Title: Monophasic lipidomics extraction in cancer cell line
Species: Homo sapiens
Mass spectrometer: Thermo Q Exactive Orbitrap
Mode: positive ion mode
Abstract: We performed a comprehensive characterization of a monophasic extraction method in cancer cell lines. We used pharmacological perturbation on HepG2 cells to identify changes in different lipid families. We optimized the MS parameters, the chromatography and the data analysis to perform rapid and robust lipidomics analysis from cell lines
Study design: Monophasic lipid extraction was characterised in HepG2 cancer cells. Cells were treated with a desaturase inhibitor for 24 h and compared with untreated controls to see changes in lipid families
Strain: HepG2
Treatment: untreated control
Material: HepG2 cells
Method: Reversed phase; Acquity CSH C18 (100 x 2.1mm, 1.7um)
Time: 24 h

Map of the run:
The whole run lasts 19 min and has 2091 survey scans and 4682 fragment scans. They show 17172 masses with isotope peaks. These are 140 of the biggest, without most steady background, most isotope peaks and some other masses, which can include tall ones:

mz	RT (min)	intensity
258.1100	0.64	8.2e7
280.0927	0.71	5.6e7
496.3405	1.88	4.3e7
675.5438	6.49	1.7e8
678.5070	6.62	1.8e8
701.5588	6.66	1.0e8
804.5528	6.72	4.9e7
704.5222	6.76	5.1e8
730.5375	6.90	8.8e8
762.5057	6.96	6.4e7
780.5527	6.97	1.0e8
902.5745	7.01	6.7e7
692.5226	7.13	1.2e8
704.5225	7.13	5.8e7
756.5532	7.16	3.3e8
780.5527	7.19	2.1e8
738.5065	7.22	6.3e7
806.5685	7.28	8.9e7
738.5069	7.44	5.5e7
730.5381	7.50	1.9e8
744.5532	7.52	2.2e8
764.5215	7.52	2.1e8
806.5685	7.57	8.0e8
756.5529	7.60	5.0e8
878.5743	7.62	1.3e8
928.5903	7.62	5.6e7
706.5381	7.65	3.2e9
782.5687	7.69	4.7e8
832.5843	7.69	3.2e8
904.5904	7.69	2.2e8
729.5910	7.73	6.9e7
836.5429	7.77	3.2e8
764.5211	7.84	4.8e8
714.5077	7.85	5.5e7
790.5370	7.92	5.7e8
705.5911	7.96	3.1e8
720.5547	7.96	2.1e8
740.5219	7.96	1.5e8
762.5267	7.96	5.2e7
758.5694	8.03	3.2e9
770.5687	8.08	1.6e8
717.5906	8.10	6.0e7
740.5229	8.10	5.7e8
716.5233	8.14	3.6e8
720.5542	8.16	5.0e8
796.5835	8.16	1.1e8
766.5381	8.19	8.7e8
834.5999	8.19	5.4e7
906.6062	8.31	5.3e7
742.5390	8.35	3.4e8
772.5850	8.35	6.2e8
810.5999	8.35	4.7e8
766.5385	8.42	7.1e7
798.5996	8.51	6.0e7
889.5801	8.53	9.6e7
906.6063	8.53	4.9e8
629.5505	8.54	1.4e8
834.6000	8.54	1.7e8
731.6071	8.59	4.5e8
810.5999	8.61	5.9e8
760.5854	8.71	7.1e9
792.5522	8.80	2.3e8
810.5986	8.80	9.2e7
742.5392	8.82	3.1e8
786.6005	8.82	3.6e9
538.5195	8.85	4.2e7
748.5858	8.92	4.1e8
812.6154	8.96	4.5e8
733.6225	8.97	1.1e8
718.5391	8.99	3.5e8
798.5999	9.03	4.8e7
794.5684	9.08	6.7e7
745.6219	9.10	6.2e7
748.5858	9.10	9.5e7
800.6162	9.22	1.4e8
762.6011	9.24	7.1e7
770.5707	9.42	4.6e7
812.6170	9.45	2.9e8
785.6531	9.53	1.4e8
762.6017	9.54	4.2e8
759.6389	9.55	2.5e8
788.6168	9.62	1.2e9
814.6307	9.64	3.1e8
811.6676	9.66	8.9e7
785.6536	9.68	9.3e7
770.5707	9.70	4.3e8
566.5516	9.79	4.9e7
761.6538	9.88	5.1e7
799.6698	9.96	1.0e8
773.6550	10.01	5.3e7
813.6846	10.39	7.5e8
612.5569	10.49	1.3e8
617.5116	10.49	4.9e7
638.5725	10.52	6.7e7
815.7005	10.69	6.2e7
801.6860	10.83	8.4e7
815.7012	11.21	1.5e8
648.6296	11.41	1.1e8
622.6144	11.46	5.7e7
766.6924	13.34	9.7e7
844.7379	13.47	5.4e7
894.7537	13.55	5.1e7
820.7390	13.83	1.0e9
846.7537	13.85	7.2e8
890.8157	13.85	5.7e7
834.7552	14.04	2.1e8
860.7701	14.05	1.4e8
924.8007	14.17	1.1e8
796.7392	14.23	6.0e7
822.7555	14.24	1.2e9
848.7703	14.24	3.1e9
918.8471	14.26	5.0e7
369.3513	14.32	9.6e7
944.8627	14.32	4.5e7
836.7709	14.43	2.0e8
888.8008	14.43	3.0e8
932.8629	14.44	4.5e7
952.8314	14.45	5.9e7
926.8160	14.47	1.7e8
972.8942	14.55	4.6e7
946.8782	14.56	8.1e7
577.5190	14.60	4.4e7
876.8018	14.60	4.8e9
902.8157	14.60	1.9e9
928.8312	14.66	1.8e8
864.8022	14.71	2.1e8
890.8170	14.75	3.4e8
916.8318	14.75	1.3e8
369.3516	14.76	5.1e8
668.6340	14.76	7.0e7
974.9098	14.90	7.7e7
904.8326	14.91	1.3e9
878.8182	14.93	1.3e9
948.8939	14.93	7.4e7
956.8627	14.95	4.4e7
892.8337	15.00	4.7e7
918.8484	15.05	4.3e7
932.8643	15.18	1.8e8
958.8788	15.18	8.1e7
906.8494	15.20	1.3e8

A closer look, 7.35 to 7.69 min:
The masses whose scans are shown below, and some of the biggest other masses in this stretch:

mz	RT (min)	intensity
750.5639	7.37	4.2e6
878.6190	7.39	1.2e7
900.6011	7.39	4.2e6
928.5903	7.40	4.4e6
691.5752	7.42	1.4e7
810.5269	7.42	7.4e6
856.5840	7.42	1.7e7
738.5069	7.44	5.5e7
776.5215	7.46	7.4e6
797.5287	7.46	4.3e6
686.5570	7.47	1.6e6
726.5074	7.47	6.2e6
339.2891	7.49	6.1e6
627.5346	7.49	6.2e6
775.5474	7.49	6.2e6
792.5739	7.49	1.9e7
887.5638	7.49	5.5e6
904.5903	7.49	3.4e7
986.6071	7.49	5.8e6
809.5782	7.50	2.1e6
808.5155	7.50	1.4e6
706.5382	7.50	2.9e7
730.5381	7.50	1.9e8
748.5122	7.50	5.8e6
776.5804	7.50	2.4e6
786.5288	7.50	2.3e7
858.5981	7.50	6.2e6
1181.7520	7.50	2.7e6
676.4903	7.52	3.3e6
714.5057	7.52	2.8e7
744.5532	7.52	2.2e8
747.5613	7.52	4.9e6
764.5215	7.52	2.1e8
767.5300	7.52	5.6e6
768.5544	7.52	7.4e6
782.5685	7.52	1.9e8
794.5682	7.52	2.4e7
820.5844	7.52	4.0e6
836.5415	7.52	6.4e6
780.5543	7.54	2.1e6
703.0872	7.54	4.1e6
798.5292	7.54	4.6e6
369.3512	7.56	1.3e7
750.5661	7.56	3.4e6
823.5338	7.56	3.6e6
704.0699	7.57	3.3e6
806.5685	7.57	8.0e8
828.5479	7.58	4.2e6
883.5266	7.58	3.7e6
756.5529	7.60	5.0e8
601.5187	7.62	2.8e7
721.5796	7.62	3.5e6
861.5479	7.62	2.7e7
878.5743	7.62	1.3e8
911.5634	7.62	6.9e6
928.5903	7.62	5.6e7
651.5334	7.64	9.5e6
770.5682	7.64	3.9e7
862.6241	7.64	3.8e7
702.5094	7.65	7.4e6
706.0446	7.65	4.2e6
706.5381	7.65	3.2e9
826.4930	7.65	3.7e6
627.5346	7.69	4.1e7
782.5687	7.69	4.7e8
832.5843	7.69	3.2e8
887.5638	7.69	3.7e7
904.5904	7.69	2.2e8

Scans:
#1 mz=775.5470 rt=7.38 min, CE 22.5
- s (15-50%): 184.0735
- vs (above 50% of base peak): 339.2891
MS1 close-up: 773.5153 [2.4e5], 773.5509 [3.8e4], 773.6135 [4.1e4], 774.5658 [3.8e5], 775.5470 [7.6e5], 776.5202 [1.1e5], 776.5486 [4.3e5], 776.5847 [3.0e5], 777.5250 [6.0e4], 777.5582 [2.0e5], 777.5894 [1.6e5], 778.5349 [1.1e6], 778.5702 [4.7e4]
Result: Ion C42H80O10P+, likely [M+H]+ of C42H79O10P; structure open. Confidence 0.81. Class: Glycerophospholipids.

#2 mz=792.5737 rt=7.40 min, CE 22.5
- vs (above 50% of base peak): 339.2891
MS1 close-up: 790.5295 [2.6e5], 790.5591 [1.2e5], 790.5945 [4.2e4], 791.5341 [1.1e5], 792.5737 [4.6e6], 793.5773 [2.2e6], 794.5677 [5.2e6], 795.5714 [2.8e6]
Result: Comes out with scan 1, and together they fit one molecule, C42H79O10P, as [M+H]+ there and [M+NH4]+ here. That would make the ion C42H83NO10P+.

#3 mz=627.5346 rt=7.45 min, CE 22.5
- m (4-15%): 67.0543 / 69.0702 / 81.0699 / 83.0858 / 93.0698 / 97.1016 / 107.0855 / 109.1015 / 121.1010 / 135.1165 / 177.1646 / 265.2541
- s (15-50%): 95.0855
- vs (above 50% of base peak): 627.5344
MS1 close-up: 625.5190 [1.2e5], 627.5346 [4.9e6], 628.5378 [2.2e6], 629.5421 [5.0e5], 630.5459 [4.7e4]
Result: Fragment formulas: 95.0855 C7H11+, 93.0698 C7H9+, 81.0699 C6H9+. Ion C41H71O4+, likely [M+H-H2O]+ of C41H72O5; structure open. Confidence 0.84.

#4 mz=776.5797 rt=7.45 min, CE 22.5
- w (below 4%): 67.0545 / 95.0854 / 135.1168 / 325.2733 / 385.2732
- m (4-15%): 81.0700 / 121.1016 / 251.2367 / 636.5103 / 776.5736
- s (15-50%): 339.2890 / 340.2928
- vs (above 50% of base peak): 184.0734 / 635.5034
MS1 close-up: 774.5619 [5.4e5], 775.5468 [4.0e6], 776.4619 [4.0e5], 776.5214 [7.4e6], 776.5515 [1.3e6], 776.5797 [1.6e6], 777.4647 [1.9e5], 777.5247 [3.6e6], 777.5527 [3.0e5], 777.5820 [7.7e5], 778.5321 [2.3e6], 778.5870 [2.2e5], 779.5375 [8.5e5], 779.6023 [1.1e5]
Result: Tentative composition C42H83NO9P+. A better scan would help confirm this. Confidence 0.82. The spectrum may be mixed.

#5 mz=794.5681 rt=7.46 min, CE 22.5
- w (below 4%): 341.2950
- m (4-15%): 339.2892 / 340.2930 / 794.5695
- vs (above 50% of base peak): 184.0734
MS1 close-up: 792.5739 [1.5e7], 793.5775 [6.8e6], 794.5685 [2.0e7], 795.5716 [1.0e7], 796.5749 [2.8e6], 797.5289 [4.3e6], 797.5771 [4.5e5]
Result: Composition C45H81NO8P+; not identified further. Confidence 0.98.

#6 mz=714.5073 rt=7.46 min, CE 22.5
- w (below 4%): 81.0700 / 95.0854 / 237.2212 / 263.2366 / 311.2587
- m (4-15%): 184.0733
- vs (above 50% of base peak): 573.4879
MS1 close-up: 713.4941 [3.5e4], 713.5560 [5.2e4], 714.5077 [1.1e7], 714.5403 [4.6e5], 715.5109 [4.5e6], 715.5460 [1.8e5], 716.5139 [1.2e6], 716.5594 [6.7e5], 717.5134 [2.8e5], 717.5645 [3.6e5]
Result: Peaks explained: 573.4879 C37H65O4+, 184.0733 C5H15NO4P+. Composition C39H73NO8P+; not identified further. Confidence 1.00.

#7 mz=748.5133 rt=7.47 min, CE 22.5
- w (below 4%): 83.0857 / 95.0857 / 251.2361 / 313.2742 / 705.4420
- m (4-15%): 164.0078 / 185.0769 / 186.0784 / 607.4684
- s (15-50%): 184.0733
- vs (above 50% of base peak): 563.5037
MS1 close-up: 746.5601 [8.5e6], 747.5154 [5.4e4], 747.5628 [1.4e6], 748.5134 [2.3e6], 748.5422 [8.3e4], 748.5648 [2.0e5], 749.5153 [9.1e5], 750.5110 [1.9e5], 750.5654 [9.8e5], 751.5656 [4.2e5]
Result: Fragment formulas: 607.4684 C33H68O7P+, 563.5037 C36H67O4+. Lipid: PS 33:1 (C39H74NO10P, [M+H]+).

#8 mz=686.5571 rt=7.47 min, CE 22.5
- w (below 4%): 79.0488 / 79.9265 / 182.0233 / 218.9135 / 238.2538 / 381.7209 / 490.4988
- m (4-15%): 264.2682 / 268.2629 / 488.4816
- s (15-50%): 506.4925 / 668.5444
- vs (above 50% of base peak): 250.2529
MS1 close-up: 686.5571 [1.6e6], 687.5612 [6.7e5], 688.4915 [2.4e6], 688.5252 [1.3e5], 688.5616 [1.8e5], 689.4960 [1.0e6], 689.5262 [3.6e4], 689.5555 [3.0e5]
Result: Fragments: 668.5444 C39H74NO7+, 506.4925 C33H64NO2+, 488.4816 C33H62NO+, 268.2629 C17H34NO+, 264.2682 C18H34N+, 250.2529 C17H32N+. Ion C39H76NO8+, likely [M+H]+ of C39H75NO8; structure open. Confidence 0.97.

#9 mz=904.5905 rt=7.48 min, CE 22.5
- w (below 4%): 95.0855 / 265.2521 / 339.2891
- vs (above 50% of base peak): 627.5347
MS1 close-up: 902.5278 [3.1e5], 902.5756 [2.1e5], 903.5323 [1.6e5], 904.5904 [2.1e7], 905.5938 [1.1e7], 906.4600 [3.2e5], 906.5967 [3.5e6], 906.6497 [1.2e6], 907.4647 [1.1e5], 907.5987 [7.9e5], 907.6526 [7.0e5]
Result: [M+NH4]+ of PI 38:4, C47H83O13P (rule-based lipid annotation).

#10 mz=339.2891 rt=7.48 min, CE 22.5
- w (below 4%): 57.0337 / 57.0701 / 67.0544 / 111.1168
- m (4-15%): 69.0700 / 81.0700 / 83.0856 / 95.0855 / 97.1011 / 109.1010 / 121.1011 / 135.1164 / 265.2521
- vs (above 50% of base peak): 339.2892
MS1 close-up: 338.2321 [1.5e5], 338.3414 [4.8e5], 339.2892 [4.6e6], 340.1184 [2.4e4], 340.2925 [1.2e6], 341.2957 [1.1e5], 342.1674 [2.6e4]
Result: Elutes with scan 1, whose fragments include this mass, so it may be a piece broken off in the ion source. Going by this scan only: Fragments: 121.1011 C9H13+, 97.1011 C7H13+, 95.0855 C7H11+, 83.0856 C6H11+, 81.0700 C6H9+, 69.0700 C5H9+. Composition C21H39O3+; not identified further. Confidence 1.00. Class: Glycerolipids. Possibly formed in the source.

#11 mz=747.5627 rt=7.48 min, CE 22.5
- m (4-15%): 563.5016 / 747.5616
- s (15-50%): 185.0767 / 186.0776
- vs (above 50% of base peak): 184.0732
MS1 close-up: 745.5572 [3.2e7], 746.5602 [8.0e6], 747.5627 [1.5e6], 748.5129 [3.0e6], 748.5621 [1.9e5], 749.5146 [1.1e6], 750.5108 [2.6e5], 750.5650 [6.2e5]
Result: Composition C40H80N2O8P+; not identified further. Another ion of the same compound would help confirm this. Confidence 0.92.

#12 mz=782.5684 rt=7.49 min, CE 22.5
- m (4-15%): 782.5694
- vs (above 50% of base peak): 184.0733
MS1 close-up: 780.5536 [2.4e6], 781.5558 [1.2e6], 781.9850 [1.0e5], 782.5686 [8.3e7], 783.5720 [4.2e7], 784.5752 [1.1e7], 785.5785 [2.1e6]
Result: Likely the lipid PC 36:4 (C44H80NO8P, [M+H]+). Confidence 0.74.

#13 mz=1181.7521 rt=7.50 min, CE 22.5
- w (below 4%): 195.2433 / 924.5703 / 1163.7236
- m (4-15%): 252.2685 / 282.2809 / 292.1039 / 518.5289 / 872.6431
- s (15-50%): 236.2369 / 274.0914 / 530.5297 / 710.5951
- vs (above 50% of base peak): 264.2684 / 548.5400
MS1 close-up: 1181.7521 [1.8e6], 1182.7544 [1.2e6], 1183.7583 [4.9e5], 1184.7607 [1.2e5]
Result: Assigned ions: 274.0914 C11H16NO7+, 264.2684 C18H34N+, 236.2369 C16H30N+. Ion C59H109N2O21+, likely [M+H]+ of C59H108N2O21; structure open. Confidence 0.96.
Candidates for C59H108N2O21 [M+H]+, with the chance of each:
  GM3 d18:1/18:0, CCCCCCCCCCCCCC=CC(O)C(COC1OC(CO)C(OC2OC(CO)C(O)C(OC3(C(=O)O)CC(O)C(NC(C)=O)C(C(O)C(O)CO)O3)C2O)C(O)C1O)NC(=O)CCCCCCCCCCCCCCCCC, p=0.49
  CCCCCCCCCCCCCC=CC(O)C(COC1OC(CO)C(OC2OC(COC3(C(=O)O)CC(O)C(NC(C)=O)C(C(O)C(O)CO)O3)C(O)C(O)C2O)C(O)C1O)NC(=O)CCCCCCCCCCCCCCCCC, p=0.08
  CCCCCCCCCCCCCC=CC(O)C(COC1OC(CO)C(OC2OC(CO)C(O)C(OC3C(C(=O)O)OC(C(O)C(O)CO)C(NC(C)=O)C3O)C2O)C(O)C1O)NC(=O)CCCCCCCCCCCCCCCCC, p=0.04
  other, p=0.39

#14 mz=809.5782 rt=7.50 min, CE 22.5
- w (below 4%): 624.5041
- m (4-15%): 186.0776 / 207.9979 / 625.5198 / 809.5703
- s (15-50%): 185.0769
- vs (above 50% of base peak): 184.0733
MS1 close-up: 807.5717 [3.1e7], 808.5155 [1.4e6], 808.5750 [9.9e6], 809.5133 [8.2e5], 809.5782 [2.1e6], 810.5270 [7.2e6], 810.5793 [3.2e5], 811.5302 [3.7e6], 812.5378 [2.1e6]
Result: Tentative composition C45H82N2O8P+. Another ion of the same compound would help confirm this. Confidence 0.84.

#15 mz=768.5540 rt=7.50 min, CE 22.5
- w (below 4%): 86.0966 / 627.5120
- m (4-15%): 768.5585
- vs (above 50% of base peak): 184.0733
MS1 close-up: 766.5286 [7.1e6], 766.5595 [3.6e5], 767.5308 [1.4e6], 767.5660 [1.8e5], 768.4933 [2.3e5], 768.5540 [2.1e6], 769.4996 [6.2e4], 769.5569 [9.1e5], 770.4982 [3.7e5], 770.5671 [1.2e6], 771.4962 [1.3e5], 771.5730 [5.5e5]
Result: Ion C43H79NO8P+, likely [M+H]+ of C43H78NO8P; structure open. Confidence 0.90.

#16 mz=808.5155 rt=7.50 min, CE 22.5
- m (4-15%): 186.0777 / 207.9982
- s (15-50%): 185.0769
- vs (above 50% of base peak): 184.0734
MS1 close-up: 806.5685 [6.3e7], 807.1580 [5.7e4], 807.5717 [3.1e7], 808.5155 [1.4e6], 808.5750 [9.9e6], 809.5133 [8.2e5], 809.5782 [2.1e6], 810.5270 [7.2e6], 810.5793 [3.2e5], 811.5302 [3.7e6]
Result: [M+H]+ of PS 38:6, C44H74NO10P. Confidence 0.96.

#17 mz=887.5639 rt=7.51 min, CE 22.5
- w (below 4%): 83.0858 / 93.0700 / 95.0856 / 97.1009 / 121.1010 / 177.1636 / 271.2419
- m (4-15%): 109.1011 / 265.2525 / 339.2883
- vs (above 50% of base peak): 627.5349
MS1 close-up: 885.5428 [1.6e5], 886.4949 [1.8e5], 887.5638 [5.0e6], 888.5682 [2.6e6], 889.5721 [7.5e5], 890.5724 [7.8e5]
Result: Elutes with scan 9, and together they fit one molecule, C47H83O13P, as [M+NH4]+ there and [M+H]+ here. The ion is then C47H84O13P+.

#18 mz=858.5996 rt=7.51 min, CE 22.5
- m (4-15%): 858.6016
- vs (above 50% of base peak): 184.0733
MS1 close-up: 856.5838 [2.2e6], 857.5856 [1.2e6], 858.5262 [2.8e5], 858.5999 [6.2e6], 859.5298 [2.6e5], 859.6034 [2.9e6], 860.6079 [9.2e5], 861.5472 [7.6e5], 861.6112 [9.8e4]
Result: Ion C50H85NO8P+, likely [M+H]+ of C50H84NO8P; structure open. Confidence 0.97.

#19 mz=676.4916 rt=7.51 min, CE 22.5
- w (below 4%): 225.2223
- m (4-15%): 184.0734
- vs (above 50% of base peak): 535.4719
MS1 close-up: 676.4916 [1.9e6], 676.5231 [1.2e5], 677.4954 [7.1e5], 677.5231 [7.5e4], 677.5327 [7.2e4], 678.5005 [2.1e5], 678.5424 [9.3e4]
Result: Fragments: 535.4719 C34H63O4+, 184.0734 C5H15NO4P+. Composition C36H71NO8P+; not identified further. Confidence 1.00.

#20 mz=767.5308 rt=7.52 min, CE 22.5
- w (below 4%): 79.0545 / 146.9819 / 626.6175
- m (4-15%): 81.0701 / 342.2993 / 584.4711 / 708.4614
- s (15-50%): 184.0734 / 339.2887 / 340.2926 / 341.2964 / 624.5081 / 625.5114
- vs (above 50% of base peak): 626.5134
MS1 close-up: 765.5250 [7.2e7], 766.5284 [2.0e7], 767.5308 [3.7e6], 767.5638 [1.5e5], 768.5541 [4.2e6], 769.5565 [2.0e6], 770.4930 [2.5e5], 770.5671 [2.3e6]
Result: Losses from the precursor: C2H8NO4P to 626.5134. Small ions: 81.0701 C6H9+. No confident formula. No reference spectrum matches.

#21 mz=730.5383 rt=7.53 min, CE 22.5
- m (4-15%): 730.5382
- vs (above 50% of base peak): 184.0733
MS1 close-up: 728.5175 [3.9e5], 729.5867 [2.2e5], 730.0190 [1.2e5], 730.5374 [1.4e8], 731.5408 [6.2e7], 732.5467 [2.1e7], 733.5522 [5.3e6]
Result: Composition C40H77NO8P+; not identified further. Confidence 0.91.

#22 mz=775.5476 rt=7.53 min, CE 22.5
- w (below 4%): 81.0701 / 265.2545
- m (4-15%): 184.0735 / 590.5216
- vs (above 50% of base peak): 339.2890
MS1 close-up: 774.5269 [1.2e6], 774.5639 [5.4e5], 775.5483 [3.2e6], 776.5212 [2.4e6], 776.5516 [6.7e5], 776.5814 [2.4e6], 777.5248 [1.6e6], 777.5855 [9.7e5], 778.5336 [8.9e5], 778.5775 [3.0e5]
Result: Ion C42H80O10P+, likely [M+H]+ of C42H79O10P; structure open. Confidence 0.81. Class: Glycerophospholipids.

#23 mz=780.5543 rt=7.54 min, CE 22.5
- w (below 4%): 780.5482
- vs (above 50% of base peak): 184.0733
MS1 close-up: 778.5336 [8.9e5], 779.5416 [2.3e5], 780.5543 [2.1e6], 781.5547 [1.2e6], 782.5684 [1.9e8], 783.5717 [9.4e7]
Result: PC 36:5, C44H78NO8P, [M+H]+; phosphatidylcholine by its class-specific fragments.

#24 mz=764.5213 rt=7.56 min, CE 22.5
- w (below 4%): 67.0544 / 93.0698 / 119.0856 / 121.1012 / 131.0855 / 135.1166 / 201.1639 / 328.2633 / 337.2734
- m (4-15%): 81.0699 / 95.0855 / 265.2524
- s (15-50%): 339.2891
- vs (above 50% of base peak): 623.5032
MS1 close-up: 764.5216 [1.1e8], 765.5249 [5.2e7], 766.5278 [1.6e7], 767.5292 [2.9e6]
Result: Assigned product ions: 339.2891 C21H39O3+, 265.2524 C18H33O+, 95.0855 C7H11+, 81.0699 C6H9+. Fragments are those of a phosphatidylethanolamine. Mass fits PE 38:6, C43H74NO8P, as [M+H]+.

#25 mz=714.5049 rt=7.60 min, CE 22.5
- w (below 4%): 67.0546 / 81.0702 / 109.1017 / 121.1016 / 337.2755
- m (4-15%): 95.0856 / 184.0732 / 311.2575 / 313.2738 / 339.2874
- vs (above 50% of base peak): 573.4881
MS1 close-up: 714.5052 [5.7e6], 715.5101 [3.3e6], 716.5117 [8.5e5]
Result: Peaks explained: 573.4881 C37H65O4+, 339.2874 C21H39O3+, 313.2738 C19H37O3+, 311.2575 C19H35O3+, 184.0732 C5H15NO4P+, 95.0856 C7H11+. Composition C39H73NO8P+; not identified further. Confidence 1.00. Class: Glycerophospholipids.

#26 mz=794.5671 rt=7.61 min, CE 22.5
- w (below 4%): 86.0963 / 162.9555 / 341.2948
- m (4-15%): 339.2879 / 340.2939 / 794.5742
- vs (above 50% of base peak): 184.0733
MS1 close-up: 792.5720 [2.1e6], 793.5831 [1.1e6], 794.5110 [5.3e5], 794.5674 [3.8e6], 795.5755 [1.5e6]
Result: Assigned ions: 339.2879 C21H39O3+, 184.0733 C5H15NO4P+. Composition C45H81NO8P+; not identified further. Confidence 1.00.

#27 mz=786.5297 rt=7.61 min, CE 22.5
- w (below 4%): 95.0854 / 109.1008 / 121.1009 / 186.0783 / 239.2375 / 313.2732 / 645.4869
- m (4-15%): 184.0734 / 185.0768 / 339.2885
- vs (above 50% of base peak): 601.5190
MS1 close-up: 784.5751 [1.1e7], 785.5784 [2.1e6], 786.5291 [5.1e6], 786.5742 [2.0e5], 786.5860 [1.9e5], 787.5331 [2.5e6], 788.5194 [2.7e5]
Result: Assigned product ions: 601.5190 C39H69O4+, 339.2885 C21H39O3+. [M+H]+ of PS 36:3, C42H76NO10P (rule-based lipid annotation).

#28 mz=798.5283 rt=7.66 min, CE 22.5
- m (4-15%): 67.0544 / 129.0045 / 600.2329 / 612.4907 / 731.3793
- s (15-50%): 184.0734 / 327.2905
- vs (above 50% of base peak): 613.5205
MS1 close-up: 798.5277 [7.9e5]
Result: Assigned product ions: 613.5205 C40H69O4+, 327.2905 C20H39O3+, 67.0544 C5H7+. [M+H]+ of PS 37:4, C43H76NO10P (rule-based lipid annotation).

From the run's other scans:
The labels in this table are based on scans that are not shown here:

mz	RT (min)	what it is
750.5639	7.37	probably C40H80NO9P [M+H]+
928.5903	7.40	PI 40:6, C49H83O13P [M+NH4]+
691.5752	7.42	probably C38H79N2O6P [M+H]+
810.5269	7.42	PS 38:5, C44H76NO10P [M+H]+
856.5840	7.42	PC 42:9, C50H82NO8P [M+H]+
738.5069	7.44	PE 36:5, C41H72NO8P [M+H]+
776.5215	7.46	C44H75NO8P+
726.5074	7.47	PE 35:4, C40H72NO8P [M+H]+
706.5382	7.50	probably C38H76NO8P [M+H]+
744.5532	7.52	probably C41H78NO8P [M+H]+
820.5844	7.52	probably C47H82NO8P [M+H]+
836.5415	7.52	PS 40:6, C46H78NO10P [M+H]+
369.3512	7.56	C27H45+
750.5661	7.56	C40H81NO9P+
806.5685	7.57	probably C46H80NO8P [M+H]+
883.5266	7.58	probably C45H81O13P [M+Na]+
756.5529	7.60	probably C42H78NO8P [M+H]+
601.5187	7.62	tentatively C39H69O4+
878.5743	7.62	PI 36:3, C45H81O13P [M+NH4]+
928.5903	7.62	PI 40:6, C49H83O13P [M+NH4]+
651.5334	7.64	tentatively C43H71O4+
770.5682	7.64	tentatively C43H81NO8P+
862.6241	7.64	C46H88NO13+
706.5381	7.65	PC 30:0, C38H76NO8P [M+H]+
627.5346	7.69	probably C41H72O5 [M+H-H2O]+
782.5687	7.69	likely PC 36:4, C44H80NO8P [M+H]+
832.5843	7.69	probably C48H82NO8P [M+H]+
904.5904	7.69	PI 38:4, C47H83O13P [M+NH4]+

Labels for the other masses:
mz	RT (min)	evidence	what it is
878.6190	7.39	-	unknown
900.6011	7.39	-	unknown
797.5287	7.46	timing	probably [M+Na]+ of the molecule that gives 775.5474 (C42H79O10P)
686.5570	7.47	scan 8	probably C39H75NO8 [M+H]+
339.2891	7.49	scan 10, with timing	C21H39O3+, probably an in-source fragment of the molecule that gives 775.5474 (C42H79O10P)
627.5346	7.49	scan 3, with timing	C41H71O4+, probably an in-source fragment of the molecule that gives 904.5903 (PI 38:4)
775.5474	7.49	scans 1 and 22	probably C42H79O10P [M+H]+
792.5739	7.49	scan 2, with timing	probably [M+NH4]+ of the molecule that gives 775.5474 (C42H79O10P)
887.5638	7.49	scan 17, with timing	probably [M+H]+ of the molecule that gives 904.5903 (PI 38:4)
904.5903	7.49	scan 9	PI 38:4, C47H83O13P [M+NH4]+
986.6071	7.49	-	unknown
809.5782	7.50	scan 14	tentatively C45H82N2O8P+
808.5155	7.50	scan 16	PS 38:6, C44H74NO10P [M+H]+
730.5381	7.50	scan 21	C40H77NO8P+
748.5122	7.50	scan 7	PS 33:1, C39H74NO10P [M+H]+
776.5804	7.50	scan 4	tentatively C42H83NO9P+ (the spectrum may be mixed)
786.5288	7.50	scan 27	PS 36:3, C42H76NO10P [M+H]+
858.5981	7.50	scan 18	probably C50H84NO8P [M+H]+
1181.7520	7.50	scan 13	probably C59H108N2O21 [M+H]+
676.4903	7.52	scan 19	C36H71NO8P+
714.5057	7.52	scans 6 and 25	C39H73NO8P+
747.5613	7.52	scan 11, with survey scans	probably an isotope peak of 744.5532, and not the ion that its scan alone suggests
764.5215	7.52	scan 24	PE 38:6, C43H74NO8P [M+H]+
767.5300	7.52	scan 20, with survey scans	probably an isotope peak of 764.5215
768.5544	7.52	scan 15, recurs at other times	probably C43H78NO8P [M+H]+ (perhaps background, or a peak's tail)
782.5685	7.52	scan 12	likely PC 36:4, C44H80NO8P [M+H]+
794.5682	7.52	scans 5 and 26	C45H81NO8P+
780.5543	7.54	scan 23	PC 36:5, C44H78NO8P [M+H]+
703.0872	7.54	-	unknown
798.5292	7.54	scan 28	PS 37:4, C43H76NO10P [M+H]+
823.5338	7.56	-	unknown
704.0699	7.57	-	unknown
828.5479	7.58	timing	probably [M+Na]+ of the molecule that gives 806.5685 (C46H80NO8P)
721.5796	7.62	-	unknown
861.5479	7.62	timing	probably [M+H]+ of the molecule that gives 878.5743 (PI 36:3)
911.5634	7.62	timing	probably [M+H]+ of the molecule that gives 928.5903 (PI 40:6)
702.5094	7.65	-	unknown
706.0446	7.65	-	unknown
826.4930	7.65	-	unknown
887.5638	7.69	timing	probably [M+H]+ of the molecule that gives 904.5904 (PI 38:4)

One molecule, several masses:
- At 7.49 min, 3 masses probably come from one molecule, PI 38:4 (C47H83O13P): 904.5903 [M+NH4]+, 887.5638 [M+H]+ and 627.5346 fragment.
- At 7.49 min, 4 masses probably come from one molecule, C42H79O10P: 775.5474 [M+H]+, 797.5287 [M+Na]+, 792.5739 [M+NH4]+ and 339.2891 fragment.
- At 7.57 min, 2 masses probably come from one molecule, C46H80NO8P: 806.5685 [M+H]+ and 828.5479 [M+Na]+.
- At 7.62 min, 2 masses probably come from one molecule, PI 36:3 (C45H81O13P): 878.5743 [M+NH4]+ and 861.5479 [M+H]+.
- At 7.62 min, 2 masses probably come from one molecule, PI 40:6 (C49H83O13P): 928.5903 [M+NH4]+ and 911.5634 [M+H]+.
- At 7.69 min, 2 masses probably come from one molecule, PI 38:4 (C47H83O13P): 904.5904 [M+NH4]+ and 887.5638 [M+H]+.